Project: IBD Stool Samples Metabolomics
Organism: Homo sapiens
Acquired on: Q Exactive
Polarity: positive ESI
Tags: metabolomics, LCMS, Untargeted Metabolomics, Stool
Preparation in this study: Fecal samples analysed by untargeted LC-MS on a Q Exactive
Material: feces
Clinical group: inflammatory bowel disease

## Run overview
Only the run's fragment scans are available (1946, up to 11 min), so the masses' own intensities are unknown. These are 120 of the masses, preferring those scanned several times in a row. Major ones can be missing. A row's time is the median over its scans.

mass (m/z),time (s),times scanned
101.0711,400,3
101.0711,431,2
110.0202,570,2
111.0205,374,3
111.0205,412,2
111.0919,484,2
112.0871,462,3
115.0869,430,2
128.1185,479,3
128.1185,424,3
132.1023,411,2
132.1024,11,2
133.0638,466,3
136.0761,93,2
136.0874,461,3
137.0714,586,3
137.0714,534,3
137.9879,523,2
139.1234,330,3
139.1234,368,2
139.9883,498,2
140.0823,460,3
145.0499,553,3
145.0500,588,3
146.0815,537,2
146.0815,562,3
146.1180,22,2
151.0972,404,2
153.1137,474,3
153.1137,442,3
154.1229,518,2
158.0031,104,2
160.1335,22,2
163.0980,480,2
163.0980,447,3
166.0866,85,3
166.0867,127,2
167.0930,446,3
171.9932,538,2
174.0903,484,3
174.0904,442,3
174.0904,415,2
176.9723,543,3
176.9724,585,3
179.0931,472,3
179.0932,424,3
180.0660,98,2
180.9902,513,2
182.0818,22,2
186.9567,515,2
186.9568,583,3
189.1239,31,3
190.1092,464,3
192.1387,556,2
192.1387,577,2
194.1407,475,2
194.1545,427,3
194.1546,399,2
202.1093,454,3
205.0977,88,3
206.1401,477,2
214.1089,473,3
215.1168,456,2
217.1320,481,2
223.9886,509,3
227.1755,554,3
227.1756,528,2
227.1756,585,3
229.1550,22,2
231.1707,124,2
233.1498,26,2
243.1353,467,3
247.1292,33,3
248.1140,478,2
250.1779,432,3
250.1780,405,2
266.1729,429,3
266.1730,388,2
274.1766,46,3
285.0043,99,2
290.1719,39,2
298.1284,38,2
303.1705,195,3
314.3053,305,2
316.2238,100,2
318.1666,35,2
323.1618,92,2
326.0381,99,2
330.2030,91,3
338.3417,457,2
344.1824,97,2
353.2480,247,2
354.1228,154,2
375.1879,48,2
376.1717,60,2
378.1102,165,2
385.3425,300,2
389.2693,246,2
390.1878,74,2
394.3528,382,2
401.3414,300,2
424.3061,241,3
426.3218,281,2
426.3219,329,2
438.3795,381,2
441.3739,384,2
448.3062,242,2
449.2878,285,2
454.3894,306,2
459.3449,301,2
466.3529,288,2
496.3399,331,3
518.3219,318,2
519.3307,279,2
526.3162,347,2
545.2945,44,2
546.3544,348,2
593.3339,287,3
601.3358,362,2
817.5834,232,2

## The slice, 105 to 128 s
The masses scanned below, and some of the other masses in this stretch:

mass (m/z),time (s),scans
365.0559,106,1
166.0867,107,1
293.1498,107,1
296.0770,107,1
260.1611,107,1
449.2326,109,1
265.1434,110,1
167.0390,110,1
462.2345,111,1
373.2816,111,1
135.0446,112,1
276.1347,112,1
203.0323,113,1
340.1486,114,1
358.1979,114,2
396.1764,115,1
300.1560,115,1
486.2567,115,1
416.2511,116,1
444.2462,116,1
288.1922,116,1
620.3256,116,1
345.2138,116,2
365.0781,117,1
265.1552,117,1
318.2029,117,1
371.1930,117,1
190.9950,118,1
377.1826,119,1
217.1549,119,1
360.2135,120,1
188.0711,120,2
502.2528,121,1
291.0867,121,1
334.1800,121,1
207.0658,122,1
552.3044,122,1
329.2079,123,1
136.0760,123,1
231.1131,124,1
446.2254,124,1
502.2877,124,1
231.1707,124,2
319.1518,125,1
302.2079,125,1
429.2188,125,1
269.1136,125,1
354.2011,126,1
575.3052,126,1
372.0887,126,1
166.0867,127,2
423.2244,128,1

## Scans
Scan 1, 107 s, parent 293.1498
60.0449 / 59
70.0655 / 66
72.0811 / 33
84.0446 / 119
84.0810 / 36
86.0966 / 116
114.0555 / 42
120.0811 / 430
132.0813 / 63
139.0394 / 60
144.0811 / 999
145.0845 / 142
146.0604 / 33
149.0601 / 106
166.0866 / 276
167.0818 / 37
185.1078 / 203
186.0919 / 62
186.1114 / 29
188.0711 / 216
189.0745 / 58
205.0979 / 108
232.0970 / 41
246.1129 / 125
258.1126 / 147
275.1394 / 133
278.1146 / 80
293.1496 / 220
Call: Composition C15H21N2O4+; not identified further.
Fragment ions:
  60.0449 C2H6NO+
  70.0655 C4H8N+
  84.0446 C4H6NO+
  86.0966 C5H12N+
  114.0555 C5H8NO2+ (loss of C10H13NO2)
  120.0811 C8H10N+ (loss of C7H11NO4)
  132.0813 C9H10N+ (loss of C6H11NO4)
  139.0394 C7H7O3+ (loss of C8H14N2O)
  144.0811 C10H10N+ (loss of C5H11NO4)
  149.0601 C9H9O2+ (loss of C6H12N2O2)
  166.0866 C9H12NO2+ (loss of C6H9NO2)
  185.1078 C12H13N2+ (loss of C3H8O4)
  186.0919 C12H12NO+ (loss of C3H9NO3)
  188.0711 C11H10NO2+ (loss of C4H11NO2)
  205.0979 C11H13N2O2+ (loss of C4H8O2)
  232.0970 C13H14NO3+ (loss of C2H7NO)
  246.1129 C14H16NO3+ (loss of CH5NO)
  258.1126 C15H16NO3+ (loss of H2O + NH3)
  275.1394 C15H19N2O3+ (loss of H2O)
  293.1496 C15H21N2O4+ (precursor)

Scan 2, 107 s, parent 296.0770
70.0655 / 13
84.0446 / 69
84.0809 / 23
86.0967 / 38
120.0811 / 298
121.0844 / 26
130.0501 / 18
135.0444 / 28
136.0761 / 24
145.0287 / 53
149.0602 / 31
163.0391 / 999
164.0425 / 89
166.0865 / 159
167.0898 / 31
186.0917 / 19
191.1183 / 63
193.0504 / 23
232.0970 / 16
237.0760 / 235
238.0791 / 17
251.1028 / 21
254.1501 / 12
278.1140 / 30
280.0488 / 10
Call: C13H14NO7+; most likely C13H13NO7 as [M+H]+. No structure assigned.
Possible structures for C13H13NO7 [M+H]+ (probability):
  N-Caffeoyl-aspartic acid, O=C(O)CC(NC(=O)C=Cc1ccc(O)c(O)c1)C(=O)O, p=0.46
  something else, p=0.54
Fragment ions:
  84.0446 C4H6NO+
  120.0811 C8H10N+ (loss of C5H4O7)
  145.0287 C9H5O2+ (loss of C4H9NO5)
  163.0391 C9H7O3+ (loss of C4H7NO4)
  166.0865 C9H12NO2+ (loss of C4H2O5)
  237.0760 C12H13O5+ (loss of CHNO2)

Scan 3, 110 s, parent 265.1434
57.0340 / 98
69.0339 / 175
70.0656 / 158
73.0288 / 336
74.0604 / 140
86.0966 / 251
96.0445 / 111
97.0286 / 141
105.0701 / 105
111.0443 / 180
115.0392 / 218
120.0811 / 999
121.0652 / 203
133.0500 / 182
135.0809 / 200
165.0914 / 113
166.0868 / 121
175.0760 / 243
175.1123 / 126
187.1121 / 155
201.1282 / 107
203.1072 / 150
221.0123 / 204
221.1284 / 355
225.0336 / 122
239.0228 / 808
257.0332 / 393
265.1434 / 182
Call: Precursor loses CH2O2 + H2O to 201.1282. Low-mass fragments fit 165.0914 C10H13O2+, 135.0809 C9H11O+, 133.0500 C5H9O4+, 121.0652 C8H9O+, 120.0811 C8H10N+, 115.0392 C5H7O3+, 111.0443 C6H7O2+, 105.0701 C8H9+, 97.0286 C5H5O2+, 86.0966 C5H12N+, 74.0604 C3H8NO+, 73.0288 C3H5O2+, 70.0656 C4H8N+, 69.0339 C4H5O+, 57.0340 C3H5O+.

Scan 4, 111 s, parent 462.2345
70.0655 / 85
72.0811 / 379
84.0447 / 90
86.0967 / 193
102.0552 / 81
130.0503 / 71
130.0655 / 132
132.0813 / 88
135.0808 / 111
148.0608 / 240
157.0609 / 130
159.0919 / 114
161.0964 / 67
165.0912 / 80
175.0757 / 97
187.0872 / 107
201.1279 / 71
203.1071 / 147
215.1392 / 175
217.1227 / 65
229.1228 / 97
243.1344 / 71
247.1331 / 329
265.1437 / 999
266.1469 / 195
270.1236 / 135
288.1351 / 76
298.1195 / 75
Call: Composition C21H36NO10+; not identified further. A better scan would help confirm this.
Fragment ions:
  135.0808 C9H11O+
  161.0964 C11H13O+
  165.0912 C10H13O2+
  175.0757 C11H11O2+
  201.1279 C14H17O+
  203.1071 C13H15O2+
  217.1227 C14H17O2+
  229.1228 C15H17O2+
  247.1331 C15H19O3+
  265.1437 C15H21O4+ (loss of C6H15NO6)

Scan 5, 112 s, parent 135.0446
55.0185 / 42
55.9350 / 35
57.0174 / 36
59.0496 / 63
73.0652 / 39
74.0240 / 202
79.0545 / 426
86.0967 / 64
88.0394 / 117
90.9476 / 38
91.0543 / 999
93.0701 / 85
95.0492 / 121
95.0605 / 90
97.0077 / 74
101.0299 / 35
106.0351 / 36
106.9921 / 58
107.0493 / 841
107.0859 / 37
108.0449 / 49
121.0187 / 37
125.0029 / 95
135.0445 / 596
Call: Composition C8H7O2+; not identified further.
Possible structures (probability):
  Phthalide, O=C1OCc2ccccc21 as [M+H]+, p=0.20
  Mandelic acid, O=C(O)C(O)c1ccccc1 as [M+H-H2O]+, p=0.13
  4-(Hydroxymethyl)benzoic acid, O=C(O)c1ccc(CO)cc1 as [M+H-H2O]+, p=0.03
  something else, p=0.64
Fragment ions:
  55.0185 C3H3O+ (loss of C5H4O)
  79.0545 C6H7+ (loss of C2O2)
  91.0543 C7H7+ (loss of CO2)
  107.0493 C7H7O+ (loss of CO)
  135.0445 C8H7O2+ (precursor)

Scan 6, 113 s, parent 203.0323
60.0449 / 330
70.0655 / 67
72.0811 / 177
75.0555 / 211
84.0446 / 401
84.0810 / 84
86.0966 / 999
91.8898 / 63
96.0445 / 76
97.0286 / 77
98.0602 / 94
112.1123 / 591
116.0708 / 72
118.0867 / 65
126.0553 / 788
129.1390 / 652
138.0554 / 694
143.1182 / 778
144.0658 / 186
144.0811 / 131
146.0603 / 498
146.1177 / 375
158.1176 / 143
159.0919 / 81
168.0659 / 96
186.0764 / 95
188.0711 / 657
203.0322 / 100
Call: Low-mass fragments fit 126.0553 C6H8NO2+, 98.0602 C5H8NO+, 97.0286 C5H5O2+, 96.0445 C5H6NO+, 84.0446 C4H6NO+, 75.0555 C2H7N2O+, 70.0655 C4H8N+, 60.0449 C2H6NO+.

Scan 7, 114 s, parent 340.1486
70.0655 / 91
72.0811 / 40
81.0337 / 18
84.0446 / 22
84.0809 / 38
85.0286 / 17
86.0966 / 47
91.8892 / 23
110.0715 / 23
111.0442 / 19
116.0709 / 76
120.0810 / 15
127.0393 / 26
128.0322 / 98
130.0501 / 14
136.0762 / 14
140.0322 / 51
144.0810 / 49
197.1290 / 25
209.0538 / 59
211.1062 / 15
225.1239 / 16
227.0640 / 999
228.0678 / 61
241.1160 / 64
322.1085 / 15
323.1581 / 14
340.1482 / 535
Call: C13H23N3NaO6+; most likely C13H23N3O6 as [M+Na]+. No structure assigned. Another ion of the same compound would help confirm this.
Fragment ions:
  70.0655 C4H8N+
  86.0966 C5H12N+
  116.0709 C5H10NO2+
  128.0322 C3H7NNaO3+
  140.0322 C4H7NNaO3+
  144.0810 C10H10N+
  209.0538 C7H10N2NaO4+ (loss of C6H13NO2)
  227.0640 C7H12N2NaO5+ (loss of C6H11NO)
  241.1160 C9H18N2NaO4+ (loss of C4H5NO2)
  340.1482 C13H23N3NaO6+ (precursor)

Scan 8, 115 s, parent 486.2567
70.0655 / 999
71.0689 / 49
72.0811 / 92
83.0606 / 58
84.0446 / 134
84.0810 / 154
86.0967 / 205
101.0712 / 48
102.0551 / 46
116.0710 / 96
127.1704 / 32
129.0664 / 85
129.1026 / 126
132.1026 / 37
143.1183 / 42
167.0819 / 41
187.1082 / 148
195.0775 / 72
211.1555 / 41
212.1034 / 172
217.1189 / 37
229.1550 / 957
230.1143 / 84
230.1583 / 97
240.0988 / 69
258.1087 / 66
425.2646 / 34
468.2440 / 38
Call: C21H36N5O8+; most likely C21H35N5O8 as [M+H]+. No structure assigned.
Possible structures for C21H35N5O8 [M+H]+ (probability):
  CC(C)CC(NC(=O)C1CCCN1C(=O)C(CCC(N)=O)NC(=O)C(N)CCC(=O)O)C(=O)O (in silico), p=0.06
  CCC(C)C(NC(=O)C1CCCN1C(=O)C(CCC(N)=O)NC(=O)C(N)CCC(=O)O)C(=O)O (in silico), p=0.05
  something else, p=0.89
Fragment ions:
  70.0655 C4H8N+
  72.0811 C4H10N+
  83.0606 C4H7N2+
  84.0446 C4H6NO+
  84.0810 C5H10N+
  86.0967 C5H12N+
  101.0712 C4H9N2O+
  102.0551 C4H8NO2+
  116.0710 C5H10NO2+
  129.0664 C5H9N2O2+
  129.1026 C6H13N2O+
  143.1183 C7H15N2O+
  167.0819 C8H11N2O2+
  187.1082 C8H15N2O3+
  195.0775 C9H11N2O3+
  211.1555 C10H19N4O+
  212.1034 C9H14N3O3+
  229.1550 C11H21N2O3+
  230.1143 C9H16N3O4+
  240.0988 C10H14N3O4+
  258.1087 C10H16N3O5+

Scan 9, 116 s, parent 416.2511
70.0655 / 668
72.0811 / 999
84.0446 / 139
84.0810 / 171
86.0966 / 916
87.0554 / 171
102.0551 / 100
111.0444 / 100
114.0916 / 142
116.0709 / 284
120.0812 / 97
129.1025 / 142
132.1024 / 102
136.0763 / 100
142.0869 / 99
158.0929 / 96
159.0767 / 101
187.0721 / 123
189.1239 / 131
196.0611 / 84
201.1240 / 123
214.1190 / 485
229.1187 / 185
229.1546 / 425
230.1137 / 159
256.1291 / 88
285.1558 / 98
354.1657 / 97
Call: Ion formula probably C18H34N5O6+.
Fragment ions:
  70.0655 C4H8N+
  72.0811 C4H10N+
  84.0446 C4H6NO+
  84.0810 C5H10N+
  86.0966 C5H12N+
  87.0554 C3H7N2O+
  102.0551 C4H8NO2+
  111.0444 C6H7O2+
  114.0916 C6H12NO+
  116.0709 C5H10NO2+
  120.0812 C8H10N+
  129.1025 C6H13N2O+
  132.1024 C6H14NO2+
  136.0763 C8H10NO+
  142.0869 C7H12NO2+
  158.0929 C6H12N3O2+
  159.0767 C6H11N2O3+
  187.0721 C7H11N2O4+
  189.1239 C8H17N2O3+
  196.0611 C9H10NO4+
  201.1240 C9H17N2O3+
  214.1190 C9H16N3O3+
  229.1187 C10H17N2O4+ (loss of C8H17N3O2)
  229.1546 C11H21N2O3+ (loss of C7H13N3O3)
  230.1137 C9H16N3O4+ (loss of C9H18N2O2)
  256.1291 C11H18N3O4+ (loss of C7H16N2O2)
  285.1558 C12H21N4O4+ (loss of C6H13NO2)

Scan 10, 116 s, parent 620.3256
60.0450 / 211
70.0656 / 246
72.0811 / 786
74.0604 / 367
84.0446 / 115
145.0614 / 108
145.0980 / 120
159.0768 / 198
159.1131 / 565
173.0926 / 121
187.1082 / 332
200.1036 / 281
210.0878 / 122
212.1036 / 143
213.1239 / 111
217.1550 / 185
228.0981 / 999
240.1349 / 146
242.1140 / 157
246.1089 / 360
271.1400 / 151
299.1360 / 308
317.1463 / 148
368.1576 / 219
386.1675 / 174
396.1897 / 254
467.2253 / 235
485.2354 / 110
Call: C25H46N7O11+; most likely C25H45N7O11 as [M+H]+. No structure assigned.
Fragment ions:
  60.0450 C2H6NO+
  70.0656 C4H8N+
  72.0811 C4H10N+
  74.0604 C3H8NO+
  84.0446 C4H6NO+
  145.0614 C5H9N2O3+
  145.0980 C6H13N2O2+
  159.0768 C6H11N2O3+
  159.1131 C7H15N2O2+
  173.0926 C7H13N2O3+
  187.1082 C8H15N2O3+
  200.1036 C8H14N3O3+
  210.0878 C9H12N3O3+
  212.1036 C9H14N3O3+
  213.1239 C10H17N2O3+
  217.1550 C10H21N2O3+
  228.0981 C9H14N3O4+
  240.1349 C11H18N3O3+
  242.1140 C10H16N3O4+
  246.1089 C9H16N3O5+
  299.1360 C12H19N4O5+
  317.1463 C12H21N4O6+
  368.1576 C15H22N5O6+
  467.2253 C19H35N2O11+ (loss of C6H11N5)
  485.2354 C20H33N6O8+ (loss of C5H13NO3)

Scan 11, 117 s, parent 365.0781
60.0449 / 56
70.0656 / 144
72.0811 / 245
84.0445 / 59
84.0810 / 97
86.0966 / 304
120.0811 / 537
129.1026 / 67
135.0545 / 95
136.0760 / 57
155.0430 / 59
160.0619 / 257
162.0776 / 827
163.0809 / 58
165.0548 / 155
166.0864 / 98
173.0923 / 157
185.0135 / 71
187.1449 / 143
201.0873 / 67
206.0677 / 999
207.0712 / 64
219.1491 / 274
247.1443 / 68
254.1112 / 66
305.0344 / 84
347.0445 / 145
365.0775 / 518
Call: Low-mass fragments fit 173.0923 C7H13N2O3+, 162.0776 C7H8N5+, 160.0619 C7H6N5+, 136.0760 C8H10NO+, 129.1026 C6H13N2O+, 120.0811 C8H10N+, 86.0966 C5H12N+, 84.0810 C5H10N+, 84.0445 C4H6NO+, 72.0811 C4H10N+, 70.0656 C4H8N+, 60.0449 C2H6NO+.

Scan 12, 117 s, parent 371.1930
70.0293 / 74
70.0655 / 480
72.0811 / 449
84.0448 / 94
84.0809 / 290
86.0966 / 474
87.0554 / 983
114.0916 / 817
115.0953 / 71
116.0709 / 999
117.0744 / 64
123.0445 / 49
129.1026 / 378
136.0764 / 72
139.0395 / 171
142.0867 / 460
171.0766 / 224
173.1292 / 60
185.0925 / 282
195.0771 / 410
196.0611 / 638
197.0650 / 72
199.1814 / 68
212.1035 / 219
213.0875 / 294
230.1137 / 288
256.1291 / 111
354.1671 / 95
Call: C16H27N4O6+; most likely C16H26N4O6 as [M+H]+. No structure assigned.
Possible structures for C16H26N4O6 [M+H]+ (probability):
  CC(=O)NC(C(=O)NC(CC(N)=O)C(=O)N1CCCC1C(=O)O)C(C)C (in silico), p=0.10
  something else, p=0.90
Fragment ions:
  70.0293 C3H4NO+
  70.0655 C4H8N+
  72.0811 C4H10N+
  84.0448 C4H6NO+
  84.0809 C5H10N+
  86.0966 C5H12N+
  87.0554 C3H7N2O+
  114.0916 C6H12NO+
  116.0709 C5H10NO2+
  123.0445 C7H7O2+
  129.1026 C6H13N2O+
  136.0764 C8H10NO+
  139.0395 C7H7O3+
  142.0867 C7H12NO2+
  171.0766 C7H11N2O3+
  173.1292 C8H17N2O2+ (loss of C8H10N2O4)
  185.0925 C8H13N2O3+ (loss of C8H14N2O3)
  195.0771 C9H11N2O3+ (loss of C7H16N2O3)
  196.0611 C9H10NO4+ (loss of C7H17N3O2)
  199.1814 C11H23N2O+ (loss of C5H4N2O5)
  212.1035 C9H14N3O3+ (loss of C7H13NO3)
  213.0875 C9H13N2O4+ (loss of C7H14N2O2)
  230.1137 C9H16N3O4+ (loss of C7H11NO2)
  256.1291 C11H18N3O4+ (loss of C5H9NO2)
  354.1671 C16H24N3O6+ (loss of NH3)

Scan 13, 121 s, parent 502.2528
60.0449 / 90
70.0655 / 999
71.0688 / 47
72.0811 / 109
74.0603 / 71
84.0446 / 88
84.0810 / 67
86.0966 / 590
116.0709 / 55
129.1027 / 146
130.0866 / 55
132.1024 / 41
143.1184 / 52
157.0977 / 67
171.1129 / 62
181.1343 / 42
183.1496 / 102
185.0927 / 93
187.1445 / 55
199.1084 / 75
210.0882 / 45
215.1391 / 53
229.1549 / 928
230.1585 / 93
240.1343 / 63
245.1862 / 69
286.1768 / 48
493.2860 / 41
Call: C21H36N5O9+; most likely C21H35N5O9 as [M+H]+. No structure assigned.
Fragment ions:
  60.0449 C2H6NO+
  70.0655 C4H8N+
  72.0811 C4H10N+
  74.0603 C3H8NO+
  84.0446 C4H6NO+
  84.0810 C5H10N+
  86.0966 C5H12N+
  116.0709 C5H10NO2+
  129.1027 C6H13N2O+
  130.0866 C6H12NO2+
  132.1024 C6H14NO2+
  143.1184 C7H15N2O+
  157.0977 C7H13N2O2+
  171.1129 C8H15N2O2+
  181.1343 C10H17N2O+
  183.1496 C10H19N2O+
  185.0927 C8H13N2O3+
  187.1445 C9H19N2O2+
  199.1084 C9H15N2O3+
  210.0882 C9H12N3O3+
  215.1391 C10H19N2O3+
  229.1549 C11H21N2O3+
  240.1343 C11H18N3O3+
  245.1862 C12H25N2O3+
  286.1768 C13H24N3O4+

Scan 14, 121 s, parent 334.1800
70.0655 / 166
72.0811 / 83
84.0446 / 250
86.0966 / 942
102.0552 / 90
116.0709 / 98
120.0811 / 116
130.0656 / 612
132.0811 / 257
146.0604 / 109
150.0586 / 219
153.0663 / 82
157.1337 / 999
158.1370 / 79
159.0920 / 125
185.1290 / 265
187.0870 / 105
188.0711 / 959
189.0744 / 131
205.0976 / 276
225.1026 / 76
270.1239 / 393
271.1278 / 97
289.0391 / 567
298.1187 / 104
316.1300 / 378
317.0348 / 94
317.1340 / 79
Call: C14H28N3O4S+; most likely C14H27N3O4S as [M+H]+. No structure assigned.
Fragment ions:
  70.0655 C4H8N+
  72.0811 C4H10N+
  84.0446 C4H6NO+
  86.0966 C5H12N+
  102.0552 C4H8NO2+
  116.0709 C5H10NO2+
  120.0811 C8H10N+
  130.0656 C9H8N+
  132.0811 C9H10N+
  146.0604 C9H8NO+
  150.0586 C5H12NO2S+ (loss of C9H16N2O2)
  153.0663 C7H9N2O2+
  157.1337 C8H17N2O+ (loss of C6H11NO3S)
  159.0920 C10H11N2+
  185.1290 C9H17N2O2+ (loss of C5H11NO2S)
  187.0870 C11H11N2O+
  205.0976 C11H13N2O2+

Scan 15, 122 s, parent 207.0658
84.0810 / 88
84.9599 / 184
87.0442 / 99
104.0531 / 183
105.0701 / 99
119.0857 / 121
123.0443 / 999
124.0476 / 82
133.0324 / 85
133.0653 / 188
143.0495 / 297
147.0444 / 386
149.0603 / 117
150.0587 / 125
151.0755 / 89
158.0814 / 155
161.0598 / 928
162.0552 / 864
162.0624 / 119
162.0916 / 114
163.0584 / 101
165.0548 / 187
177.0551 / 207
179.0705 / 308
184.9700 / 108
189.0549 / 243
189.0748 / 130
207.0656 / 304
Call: Composition C11H11O4+; not identified further.
Fragment ions:
  87.0442 C4H7O2+ (loss of C7H4O2)
  105.0701 C8H9+ (loss of C3H2O4)
  119.0857 C9H11+ (loss of C2O4)
  123.0443 C7H7O2+ (loss of C4H4O2)
  133.0653 C9H9O+ (loss of C2H2O3)
  143.0495 C10H7O+ (loss of CH2O2 + H2O)
  147.0444 C9H7O2+ (loss of C2H4O2)
  149.0603 C9H9O2+ (loss of C2H2O2)
  151.0755 C9H11O2+ (loss of C2O2)
  161.0598 C10H9O2+ (loss of CH2O2)
  165.0548 C9H9O3+ (loss of C2H2O)
  177.0551 C10H9O3+ (loss of CH2O)
  179.0705 C10H11O3+ (loss of CO)
  189.0549 C11H9O3+ (loss of H2O)
  207.0656 C11H11O4+ (precursor)

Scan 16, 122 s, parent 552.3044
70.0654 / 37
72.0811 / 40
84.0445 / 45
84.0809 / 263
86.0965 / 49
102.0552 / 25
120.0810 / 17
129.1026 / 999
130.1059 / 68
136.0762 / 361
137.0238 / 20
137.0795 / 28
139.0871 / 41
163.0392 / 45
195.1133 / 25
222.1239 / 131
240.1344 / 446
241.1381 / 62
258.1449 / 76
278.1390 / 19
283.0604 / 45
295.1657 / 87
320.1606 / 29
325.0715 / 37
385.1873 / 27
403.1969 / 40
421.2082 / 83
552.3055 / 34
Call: C26H42N5O8+; most likely C26H41N5O8 as [M+H]+. No structure assigned. Likely class: Polypeptides.
Possible structures for C26H41N5O8 [M+H]+ (probability):
  CCC(C)C(NC(=O)C(Cc1ccc(O)cc1)NC(=O)C(CCCCN)NC(=O)C(N)CCC(=O)O)C(=O)O (in silico), p=0.06
  CC(C)CC(NC(=O)C(Cc1ccc(O)cc1)NC(=O)C(CCCCN)NC(=O)C(N)CCC(=O)O)C(=O)O (in silico), p=0.05
  something else, p=0.89
Fragment ions:
  72.0811 C4H10N+
  84.0445 C4H6NO+
  84.0809 C5H10N+
  86.0965 C5H12N+
  129.1026 C6H13N2O+
  136.0762 C8H10NO+
  139.0871 C7H11N2O+
  163.0392 C9H7O3+
  222.1239 C11H16N3O2+
  240.1344 C11H18N3O3+
  258.1449 C11H20N3O4+
  283.0604 C16H11O5+
  295.1657 C15H23N2O4+
  421.2082 C20H29N4O6+ (loss of C6H13NO2)
  552.3055 C26H42N5O8+ (precursor)

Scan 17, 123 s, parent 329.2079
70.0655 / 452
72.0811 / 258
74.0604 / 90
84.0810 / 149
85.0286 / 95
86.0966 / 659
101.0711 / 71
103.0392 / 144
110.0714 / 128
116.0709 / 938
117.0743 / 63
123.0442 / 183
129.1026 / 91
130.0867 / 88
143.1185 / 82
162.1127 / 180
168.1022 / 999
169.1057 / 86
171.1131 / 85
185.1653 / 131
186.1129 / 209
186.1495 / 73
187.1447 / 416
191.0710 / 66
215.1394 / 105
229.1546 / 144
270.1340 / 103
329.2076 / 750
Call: [M+H]+ of C16H28N2O5; a weak lead is CC(C)CC(NC(=O)OC(C)(C)C)C(=O)N1CCCC1C(=O)O or something close to it. Likely class: Carboxylic acids and derivatives.
Fragment ions:
  70.0655 C4H8N+
  72.0811 C4H10N+
  74.0604 C3H8NO+
  84.0810 C5H10N+
  85.0286 C4H5O2+
  86.0966 C5H12N+
  101.0711 C4H9N2O+
  103.0392 C4H7O3+
  116.0709 C5H10NO2+
  123.0442 C7H7O2+
  129.1026 C6H13N2O+
  130.0867 C6H12NO2+ (loss of C10H17NO3)
  143.1185 C7H15N2O+ (loss of C9H14O4)
  162.1127 C7H16NO3+ (loss of C9H13NO2)
  168.1022 C9H14NO2+ (loss of C7H15NO3)
  171.1131 C8H15N2O2+ (loss of C8H14O3)
  185.1653 C10H21N2O+ (loss of C6H8O4)
  186.1129 C9H16NO3+ (loss of C7H13NO2)
  186.1495 C10H20NO2+ (loss of C6H9NO3)
  187.1447 C9H19N2O2+ (loss of C7H10O3)
  215.1394 C10H19N2O3+ (loss of C6H10O2)
  229.1546 C11H21N2O3+ (loss of C5H8O2)
  270.1340 C13H20NO5+ (loss of C3H9N)
  329.2076 C16H29N2O5+ (precursor)

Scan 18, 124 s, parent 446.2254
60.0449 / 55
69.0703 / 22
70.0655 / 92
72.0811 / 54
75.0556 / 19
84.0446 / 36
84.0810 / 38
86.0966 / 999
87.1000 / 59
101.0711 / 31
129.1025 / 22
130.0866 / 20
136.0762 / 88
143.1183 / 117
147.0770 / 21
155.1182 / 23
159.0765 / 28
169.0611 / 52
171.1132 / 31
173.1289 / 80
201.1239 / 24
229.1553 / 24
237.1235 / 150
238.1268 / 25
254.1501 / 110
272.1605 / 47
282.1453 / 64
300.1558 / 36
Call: Low-mass fragments fit 173.1289 C8H17N2O2+, 169.0611 C7H9N2O3+, 143.1183 C7H15N2O+, 136.0762 C8H10NO+, 86.0966 C5H12N+, 72.0811 C4H10N+, 70.0655 C4H8N+, 60.0449 C2H6NO+. Formula candidates: C18H32N5O8+ 0.16.

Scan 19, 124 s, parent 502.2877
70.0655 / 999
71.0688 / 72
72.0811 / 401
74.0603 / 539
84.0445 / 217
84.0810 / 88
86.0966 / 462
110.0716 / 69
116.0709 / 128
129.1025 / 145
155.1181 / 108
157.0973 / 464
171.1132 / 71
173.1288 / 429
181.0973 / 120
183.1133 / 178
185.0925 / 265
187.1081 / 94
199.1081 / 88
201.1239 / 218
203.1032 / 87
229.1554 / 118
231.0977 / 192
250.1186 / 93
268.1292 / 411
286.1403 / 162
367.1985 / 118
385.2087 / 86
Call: C22H40N5O8+; most likely C22H39N5O8 as [M+H]+. No structure assigned.
Fragment ions:
  70.0655 C4H8N+
  72.0811 C4H10N+
  74.0603 C3H8NO+
  84.0445 C4H6NO+
  84.0810 C5H10N+
  86.0966 C5H12N+
  110.0716 C5H8N3+
  116.0709 C5H10NO2+
  129.1025 C6H13N2O+
  155.1181 C8H15N2O+
  157.0973 C7H13N2O2+
  171.1132 C8H15N2O2+
  173.1288 C8H17N2O2+
  181.0973 C9H13N2O2+
  183.1133 C9H15N2O2+
  185.0925 C8H13N2O3+
  187.1081 C8H15N2O3+
  199.1081 C9H15N2O3+
  201.1239 C9H17N2O3+
  203.1032 C8H15N2O4+
  229.1554 C11H21N2O3+
  231.0977 C9H15N2O5+
  250.1186 C12H16N3O3+
  268.1292 C12H18N3O4+
  286.1403 C12H20N3O5+
  367.1985 C17H27N4O5+ (loss of C5H13NO3)
  385.2087 C17H29N4O6+ (loss of C5H11NO2)

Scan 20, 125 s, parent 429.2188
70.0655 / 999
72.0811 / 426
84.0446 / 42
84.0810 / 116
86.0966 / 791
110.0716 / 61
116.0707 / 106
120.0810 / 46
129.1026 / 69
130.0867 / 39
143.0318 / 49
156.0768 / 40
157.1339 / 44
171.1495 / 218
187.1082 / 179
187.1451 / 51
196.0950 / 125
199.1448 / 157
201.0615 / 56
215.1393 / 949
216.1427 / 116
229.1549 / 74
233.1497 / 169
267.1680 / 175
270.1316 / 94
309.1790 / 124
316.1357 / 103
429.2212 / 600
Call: Low-mass fragments fit 171.1495 C9H19N2O+, 129.1026 C6H13N2O+, 116.0707 C5H10NO2+, 110.0716 C5H8N3+, 86.0966 C5H12N+, 84.0810 C5H10N+, 72.0811 C4H10N+, 70.0655 C4H8N+.

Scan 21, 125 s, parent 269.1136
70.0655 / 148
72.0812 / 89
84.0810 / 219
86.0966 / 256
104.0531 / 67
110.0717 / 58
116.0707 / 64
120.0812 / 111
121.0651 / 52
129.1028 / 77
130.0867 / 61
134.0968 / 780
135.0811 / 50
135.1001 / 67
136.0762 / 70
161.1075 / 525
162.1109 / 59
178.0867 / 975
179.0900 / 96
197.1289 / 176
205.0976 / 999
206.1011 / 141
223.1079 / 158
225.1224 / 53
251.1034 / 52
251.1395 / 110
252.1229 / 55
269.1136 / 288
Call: Composition C12H17N2O5+; not identified further. Likely class: Carboxylic acids and derivatives.
Fragment ions:
  70.0655 C4H8N+ (loss of C8H9NO5)
  72.0812 C4H10N+ (loss of C8H7NO5)
  84.0810 C5H10N+ (loss of C7H7NO5)
  86.0966 C5H12N+ (loss of C7H5NO5)
  116.0707 C5H10NO2+ (loss of C7H7NO3)
  120.0812 C8H10N+ (loss of C4H7NO5)
  121.0651 C8H9O+ (loss of C4H8N2O4)
  129.1028 C6H13N2O+ (loss of C6H4O4)
  130.0867 C6H12NO2+ (loss of C6H5NO3)
  134.0968 C9H12N+ (loss of C3H5NO5)
  135.0811 C9H11O+ (loss of C3H6N2O4)
  136.0762 C8H10NO+ (loss of C4H7NO4)
  161.1075 C10H13N2+ (loss of C2H4O5)
  178.0867 C10H12NO2+ (loss of C2H5NO3)
  197.1289 C10H17N2O2+ (loss of C2O3)
  205.0976 C11H13N2O2+ (loss of CH2O2 + H2O)
  223.1079 C11H15N2O3+ (loss of CH2O2)
  251.1034 C12H15N2O4+ (loss of H2O)
  269.1136 C12H17N2O5+ (precursor)

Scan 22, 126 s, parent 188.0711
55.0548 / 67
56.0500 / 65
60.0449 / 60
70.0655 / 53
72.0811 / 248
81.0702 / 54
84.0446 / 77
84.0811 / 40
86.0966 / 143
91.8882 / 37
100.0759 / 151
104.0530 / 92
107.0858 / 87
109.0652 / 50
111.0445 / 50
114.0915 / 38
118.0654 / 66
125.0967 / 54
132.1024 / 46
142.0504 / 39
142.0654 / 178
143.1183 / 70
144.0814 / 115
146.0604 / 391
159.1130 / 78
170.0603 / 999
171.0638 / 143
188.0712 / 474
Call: Composition C11H10NO2+; not identified further. May be an in-source fragment.
Fragment ions:
  56.0500 C3H6N+ (loss of C8H4O2)
  84.0446 C4H6NO+ (loss of C7H4O)
  111.0445 C6H7O2+ (loss of C5H3N)
  118.0654 C8H8N+ (loss of C3H2O2)
  142.0654 C10H8N+ (loss of CH2O2)
  144.0814 C10H10N+ (loss of CO2)
  146.0604 C9H8NO+ (loss of C2H2O)
  170.0603 C11H8NO+ (loss of H2O)
  188.0712 C11H10NO2+ (precursor)

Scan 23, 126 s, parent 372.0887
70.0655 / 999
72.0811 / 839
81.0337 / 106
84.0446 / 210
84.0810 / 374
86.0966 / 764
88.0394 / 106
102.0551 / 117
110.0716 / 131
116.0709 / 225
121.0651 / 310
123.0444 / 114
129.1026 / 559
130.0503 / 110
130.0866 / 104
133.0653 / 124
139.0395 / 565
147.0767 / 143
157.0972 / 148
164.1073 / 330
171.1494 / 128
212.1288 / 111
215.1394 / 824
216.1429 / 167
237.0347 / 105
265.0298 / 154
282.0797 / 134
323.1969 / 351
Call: Low-mass fragments fit 171.1494 C9H19N2O+, 164.1073 C10H14NO+, 157.0972 C7H13N2O2+, 147.0767 C5H11N2O3+, 139.0395 C7H7O3+, 130.0866 C6H12NO2+, 130.0503 C5H8NO3+, 129.1026 C6H13N2O+, 123.0444 C7H7O2+, 121.0651 C8H9O+, 116.0709 C5H10NO2+, 110.0716 C5H8N3+, 102.0551 C4H8NO2+, 88.0394 C3H6NO2+, 86.0966 C5H12N+, 84.0810 C5H10N+, 84.0446 C4H6NO+, 81.0337 C5H5O+, 72.0811 C4H10N+, 70.0655 C4H8N+.

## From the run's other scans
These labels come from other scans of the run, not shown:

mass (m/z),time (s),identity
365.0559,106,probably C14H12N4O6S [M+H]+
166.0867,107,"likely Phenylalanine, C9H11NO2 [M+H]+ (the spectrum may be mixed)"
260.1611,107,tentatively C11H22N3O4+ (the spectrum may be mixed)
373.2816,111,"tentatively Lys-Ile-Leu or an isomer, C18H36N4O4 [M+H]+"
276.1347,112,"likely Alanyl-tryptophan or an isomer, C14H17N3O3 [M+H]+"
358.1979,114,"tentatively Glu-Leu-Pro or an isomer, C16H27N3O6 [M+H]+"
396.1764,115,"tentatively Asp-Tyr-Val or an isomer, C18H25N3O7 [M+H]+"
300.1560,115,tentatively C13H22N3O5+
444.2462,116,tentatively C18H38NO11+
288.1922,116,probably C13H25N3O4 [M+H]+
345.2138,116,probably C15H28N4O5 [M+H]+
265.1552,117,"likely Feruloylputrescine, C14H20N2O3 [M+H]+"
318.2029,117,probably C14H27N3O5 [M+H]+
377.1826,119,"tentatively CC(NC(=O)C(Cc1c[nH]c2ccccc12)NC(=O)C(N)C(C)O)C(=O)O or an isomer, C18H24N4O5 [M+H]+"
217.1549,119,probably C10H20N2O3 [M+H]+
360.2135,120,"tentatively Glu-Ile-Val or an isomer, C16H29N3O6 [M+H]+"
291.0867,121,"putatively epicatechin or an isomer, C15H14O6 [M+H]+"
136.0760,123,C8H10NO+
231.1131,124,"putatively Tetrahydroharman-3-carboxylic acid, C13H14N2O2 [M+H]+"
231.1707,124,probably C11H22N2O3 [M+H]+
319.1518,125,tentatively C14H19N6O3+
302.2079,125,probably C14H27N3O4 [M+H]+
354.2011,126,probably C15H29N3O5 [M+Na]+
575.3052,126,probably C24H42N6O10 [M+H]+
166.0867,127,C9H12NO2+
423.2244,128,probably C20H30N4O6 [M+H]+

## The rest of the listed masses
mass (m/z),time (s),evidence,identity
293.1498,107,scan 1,C15H21N2O4+
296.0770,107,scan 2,probably C13H13NO7 [M+H]+
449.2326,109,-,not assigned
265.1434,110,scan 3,not assigned
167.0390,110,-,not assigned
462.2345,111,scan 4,probably C21H36NO10+
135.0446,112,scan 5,C8H7O2+
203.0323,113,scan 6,not assigned
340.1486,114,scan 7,probably C13H23N3O6 [M+Na]+
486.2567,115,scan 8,probably C21H35N5O8 [M+H]+
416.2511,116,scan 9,tentatively C18H34N5O6+
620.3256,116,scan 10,probably C25H45N7O11 [M+H]+
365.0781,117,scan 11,not assigned
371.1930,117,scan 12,probably C16H26N4O6 [M+H]+
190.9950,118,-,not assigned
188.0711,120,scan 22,C11H10NO2+
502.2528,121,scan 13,probably C21H35N5O9 [M+H]+
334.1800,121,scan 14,probably C14H27N3O4S [M+H]+
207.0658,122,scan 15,C11H11O4+
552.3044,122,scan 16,probably C26H41N5O8 [M+H]+
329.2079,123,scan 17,"tentatively CC(C)CC(NC(=O)OC(C)(C)C)C(=O)N1CCCC1C(=O)O or an isomer, C16H28N2O5 [M+H]+"
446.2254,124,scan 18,not assigned
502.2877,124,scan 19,probably C22H39N5O8 [M+H]+
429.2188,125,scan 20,not assigned
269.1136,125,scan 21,C12H17N2O5+
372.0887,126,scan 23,not assigned